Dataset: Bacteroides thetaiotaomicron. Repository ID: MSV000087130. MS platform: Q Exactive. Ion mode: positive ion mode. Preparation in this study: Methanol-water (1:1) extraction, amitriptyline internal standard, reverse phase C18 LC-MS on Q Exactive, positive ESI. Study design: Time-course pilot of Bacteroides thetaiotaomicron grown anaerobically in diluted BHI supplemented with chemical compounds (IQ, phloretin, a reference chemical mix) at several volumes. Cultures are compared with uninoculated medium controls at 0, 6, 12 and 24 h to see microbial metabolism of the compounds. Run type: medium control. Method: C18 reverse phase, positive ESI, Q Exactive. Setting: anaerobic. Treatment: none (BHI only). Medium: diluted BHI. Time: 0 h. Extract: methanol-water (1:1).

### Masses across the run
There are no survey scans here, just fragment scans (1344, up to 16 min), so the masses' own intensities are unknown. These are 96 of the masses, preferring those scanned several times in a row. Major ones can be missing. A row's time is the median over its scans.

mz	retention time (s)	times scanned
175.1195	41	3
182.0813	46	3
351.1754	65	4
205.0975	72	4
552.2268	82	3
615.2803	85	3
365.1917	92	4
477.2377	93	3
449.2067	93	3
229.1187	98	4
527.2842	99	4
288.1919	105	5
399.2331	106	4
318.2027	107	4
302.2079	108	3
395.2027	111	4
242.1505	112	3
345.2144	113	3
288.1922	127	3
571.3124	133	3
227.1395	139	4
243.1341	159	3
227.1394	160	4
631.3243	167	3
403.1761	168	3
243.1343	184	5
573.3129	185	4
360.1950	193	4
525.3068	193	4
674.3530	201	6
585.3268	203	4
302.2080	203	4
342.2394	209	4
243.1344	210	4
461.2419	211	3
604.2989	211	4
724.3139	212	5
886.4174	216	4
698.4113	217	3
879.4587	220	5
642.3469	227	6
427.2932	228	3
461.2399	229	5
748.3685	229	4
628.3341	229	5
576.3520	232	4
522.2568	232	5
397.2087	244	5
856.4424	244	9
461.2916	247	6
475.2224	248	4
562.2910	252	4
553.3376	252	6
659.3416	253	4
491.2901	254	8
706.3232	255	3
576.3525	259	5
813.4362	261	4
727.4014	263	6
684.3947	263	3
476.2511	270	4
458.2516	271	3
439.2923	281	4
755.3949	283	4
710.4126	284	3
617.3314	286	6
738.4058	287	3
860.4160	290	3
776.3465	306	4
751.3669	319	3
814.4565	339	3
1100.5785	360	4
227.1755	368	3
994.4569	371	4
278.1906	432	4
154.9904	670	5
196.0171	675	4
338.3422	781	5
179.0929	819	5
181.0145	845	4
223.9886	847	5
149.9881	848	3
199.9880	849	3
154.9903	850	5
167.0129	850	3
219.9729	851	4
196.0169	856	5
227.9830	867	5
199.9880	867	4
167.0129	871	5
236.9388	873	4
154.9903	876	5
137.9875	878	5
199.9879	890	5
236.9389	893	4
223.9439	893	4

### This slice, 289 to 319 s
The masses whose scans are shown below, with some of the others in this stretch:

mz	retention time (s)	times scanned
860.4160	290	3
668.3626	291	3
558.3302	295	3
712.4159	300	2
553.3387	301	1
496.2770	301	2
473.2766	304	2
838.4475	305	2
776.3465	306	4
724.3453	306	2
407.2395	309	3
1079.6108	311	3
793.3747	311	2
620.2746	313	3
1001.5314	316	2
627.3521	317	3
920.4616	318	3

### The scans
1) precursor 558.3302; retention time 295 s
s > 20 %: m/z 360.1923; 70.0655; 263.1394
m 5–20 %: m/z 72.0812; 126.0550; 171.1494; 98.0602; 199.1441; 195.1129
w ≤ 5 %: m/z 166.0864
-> [M+H]+ of C29H43N5O6; probably CC(C)C(N)C(=O)NC(C(=O)N1CCCC1C(=O)N1CCCC1C(=O)NC(Cc1ccccc1)C(=O)O)C(C)C or a near isomer. (p = 0.77). Class: Polypeptides.
Annotated peaks: 70.0655 = C4H8N+; 72.0812 = C4H10N+; 98.0602 = C5H8NO+; 126.0550 = C6H8NO2+; 171.1494 = C9H19N2O+; 195.1129 = C10H15N2O2+; 199.1441 = C10H19N2O2+; 263.1394 = C14H19N2O3+; 360.1923 = C19H26N3O4+

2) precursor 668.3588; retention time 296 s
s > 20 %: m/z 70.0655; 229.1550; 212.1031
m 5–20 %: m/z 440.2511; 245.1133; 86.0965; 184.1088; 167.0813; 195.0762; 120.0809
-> Likely formula C30H49N7O10 ([M+H]+, ion C30H50N7O10+). (p = 0.82).
Annotated peaks: 70.0655 = C4H8N+; 86.0965 = C5H12N+; 120.0809 = C8H10N+; 167.0813 = C8H11N2O2+; 184.1088 = C8H14N3O2+; 195.0762 = C9H11N2O3+; 212.1031 = C9H14N3O3+; 229.1550 = C11H21N2O3+; 245.1133 = C10H17N2O5+

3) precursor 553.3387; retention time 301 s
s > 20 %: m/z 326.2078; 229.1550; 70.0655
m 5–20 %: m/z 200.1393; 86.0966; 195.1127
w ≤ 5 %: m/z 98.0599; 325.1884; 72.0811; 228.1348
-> By mass alone: 86.0966 C5H12N+, 70.0655 C4H8N+. Often a marker: 70.0655 (proline immonium); isomers are possible. Tentative formulas, best first: C31H45N4O5+, score 0.16. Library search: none.

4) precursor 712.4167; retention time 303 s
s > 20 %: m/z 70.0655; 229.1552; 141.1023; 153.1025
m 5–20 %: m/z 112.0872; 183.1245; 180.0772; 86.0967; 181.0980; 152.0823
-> By mass alone: 153.1025 C8H13N2O+, 152.0823 C7H10N3O+, 141.1023 C7H13N2O+, 112.0872 C5H10N3+, 86.0967 C5H12N+, 70.0655 C4H8N+. Often a marker: 70.0655 (proline immonium); isomers are possible. Formula: undetermined. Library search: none.

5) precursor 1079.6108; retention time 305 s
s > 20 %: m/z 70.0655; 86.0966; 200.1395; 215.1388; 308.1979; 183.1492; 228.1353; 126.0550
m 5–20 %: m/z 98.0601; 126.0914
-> [M+H]+ of C49H82N12O15; a weak lead is CCC(C)C(NC(=O)C(N)CC(N)=O)C(=O)N1CCCC1C(=O)N1CCCC1C(=O)NC(CC(C)C)C(=O)NC(C(=O)NC(CCC(N)=O)C(=O)NC(C(=O)N1CCCC1C(=O)NC(C(=O)O)C(C)C)C(C)O)C(C)O or something close to it. (p = 0.52).
Chance of each structure for C49H82N12O15 [M+H]+: 0.25 CCC(C)C(NC(=O)C(N)CC(N)=O)C(=O)N1CCCC1C(=O)N1CCCC1C(=O)NC(CC(C)C)C(=O)NC(C(=O)NC(CCC(N)=O)C(=O)NC(C(=O)N1CCCC1C(=O)NC(C(=O)O)C(C)C)C(C)O)C(C)O; 0.75 not listed
Annotated peaks: 70.0655 = C4H8N+; 86.0966 = C5H12N+; 98.0601 = C5H8NO+; 126.0550 = C6H8NO2+; 126.0914 = C7H12NO+; 183.1492 = C10H19N2O+; 200.1395 = C9H18N3O2+; 215.1388 = C10H19N2O3+; 228.1353 = C10H18N3O3+; 308.1979 = C16H26N3O3+

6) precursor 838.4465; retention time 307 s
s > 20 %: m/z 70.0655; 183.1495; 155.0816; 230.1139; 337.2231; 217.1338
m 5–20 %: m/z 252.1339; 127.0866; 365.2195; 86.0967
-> [M+H]+ of C41H59N9O10; a weak lead is CCC(C)C(NC(=O)C1CCCN1C(=O)CNC(=O)C1CCCN1C(=O)C(Cc1ccccc1)NC(=O)C1CCCN1)C(=O)N1CCCC1C(=O)NC(CC(N)=O)C(=O)O or something close to it. (p = 0.51). Class: Peptidomimetics.
Chance of each structure for C41H59N9O10 [M+H]+: 0.42 CCC(C)C(NC(=O)C1CCCN1C(=O)CNC(=O)C1CCCN1C(=O)C(Cc1ccccc1)NC(=O)C1CCCN1)C(=O)N1CCCC1C(=O)NC(CC(N)=O)C(=O)O; 0.03 CC(C)CC(NC(=O)C1CCCN1C(=O)CNC(=O)C1CCCN1C(=O)C(Cc1ccccc1)NC(=O)C1CCCN1)C(=O)N1CCCC1C(=O)NC(CC(N)=O)C(=O)O (in silico); 0.55 not listed
Annotated peaks: 70.0655 = C4H8N+; 86.0967 = C5H12N+; 127.0866 = C6H11N2O+; 155.0816 = C7H11N2O2+; 183.1495 = C10H19N2O+; 217.1338 = C13H17N2O+; 230.1139 = C9H16N3O4+; 252.1339 = C12H18N3O3+

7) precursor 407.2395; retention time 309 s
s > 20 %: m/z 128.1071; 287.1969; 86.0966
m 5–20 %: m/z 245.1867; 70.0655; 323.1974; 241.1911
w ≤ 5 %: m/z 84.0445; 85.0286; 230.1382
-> Precursor loses C6H10O5 to 245.1867. Tentative formulas, best first: C18H35N2O8+, score 0.64. Under C18H35N2O8+: assigned product ions: 323.1974 C17H27N2O4+, 287.1969 C14H27N2O4+, 245.1867 C12H25N2O3+, 241.1911 C13H25N2O2+, 128.1071 C7H14NO+, 86.0966 C5H12N+, 85.0286 C4H5O2+, 84.0445 C4H6NO+, 70.0655 C4H8N+. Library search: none.

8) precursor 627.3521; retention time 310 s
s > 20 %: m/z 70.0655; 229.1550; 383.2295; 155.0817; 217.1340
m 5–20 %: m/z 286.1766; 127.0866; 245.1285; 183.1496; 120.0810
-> [M+H]+ of C32H46N6O7; probably Isoleucine, L-prolyl-phenylalanyl-prolylglycyl-prolyl-, CCC(C)C(NC(=O)C1CCCN1C(=O)CNC(=O)C1CCCN1C(=O)C(Cc1ccccc1)NC(=O)C1CCCN1)C(=O)O or a near isomer. (p = 0.74). Class: Polypeptides.
Annotated peaks: 70.0655 = C4H8N+; 120.0810 = C8H10N+; 127.0866 = C6H11N2O+; 155.0817 = C7H11N2O2+; 183.1496 = C10H19N2O+; 217.1340 = C13H17N2O+; 229.1550 = C11H21N2O3+; 245.1285 = C14H17N2O2+; 286.1766 = C13H24N3O4+; 383.2295 = C18H31N4O5+

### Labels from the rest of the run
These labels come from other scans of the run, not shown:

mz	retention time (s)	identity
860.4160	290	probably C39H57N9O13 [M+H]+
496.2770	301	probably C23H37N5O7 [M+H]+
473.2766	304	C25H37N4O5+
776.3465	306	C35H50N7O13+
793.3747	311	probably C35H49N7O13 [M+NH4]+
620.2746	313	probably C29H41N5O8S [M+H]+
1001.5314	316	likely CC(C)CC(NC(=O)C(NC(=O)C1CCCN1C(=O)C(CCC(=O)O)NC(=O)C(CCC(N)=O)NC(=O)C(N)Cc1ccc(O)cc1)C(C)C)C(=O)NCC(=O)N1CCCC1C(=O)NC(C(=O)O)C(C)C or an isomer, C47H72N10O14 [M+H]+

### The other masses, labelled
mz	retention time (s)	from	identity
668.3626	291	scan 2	probably C30H49N7O10 [M+H]+
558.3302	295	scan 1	likely CC(C)C(N)C(=O)NC(C(=O)N1CCCC1C(=O)N1CCCC1C(=O)NC(Cc1ccccc1)C(=O)O)C(C)C or an isomer, C29H43N5O6 [M+H]+
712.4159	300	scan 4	unknown
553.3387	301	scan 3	unknown
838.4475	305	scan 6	tentatively CCC(C)C(NC(=O)C1CCCN1C(=O)CNC(=O)C1CCCN1C(=O)C(Cc1ccccc1)NC(=O)C1CCCN1)C(=O)N1CCCC1C(=O)NC(CC(N)=O)C(=O)O or an isomer, C41H59N9O10 [M+H]+
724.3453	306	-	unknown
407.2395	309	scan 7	unknown
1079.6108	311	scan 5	tentatively CCC(C)C(NC(=O)C(N)CC(N)=O)C(=O)N1CCCC1C(=O)N1CCCC1C(=O)NC(CC(C)C)C(=O)NC(C(=O)NC(CCC(N)=O)C(=O)NC(C(=O)N1CCCC1C(=O)NC(C(=O)O)C(C)C)C(C)O)C(C)O or an isomer, C49H82N12O15 [M+H]+
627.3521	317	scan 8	likely Isoleucine, L-prolyl-phenylalanyl-prolylglycyl-prolyl- or an isomer, C32H46N6O7 [M+H]+
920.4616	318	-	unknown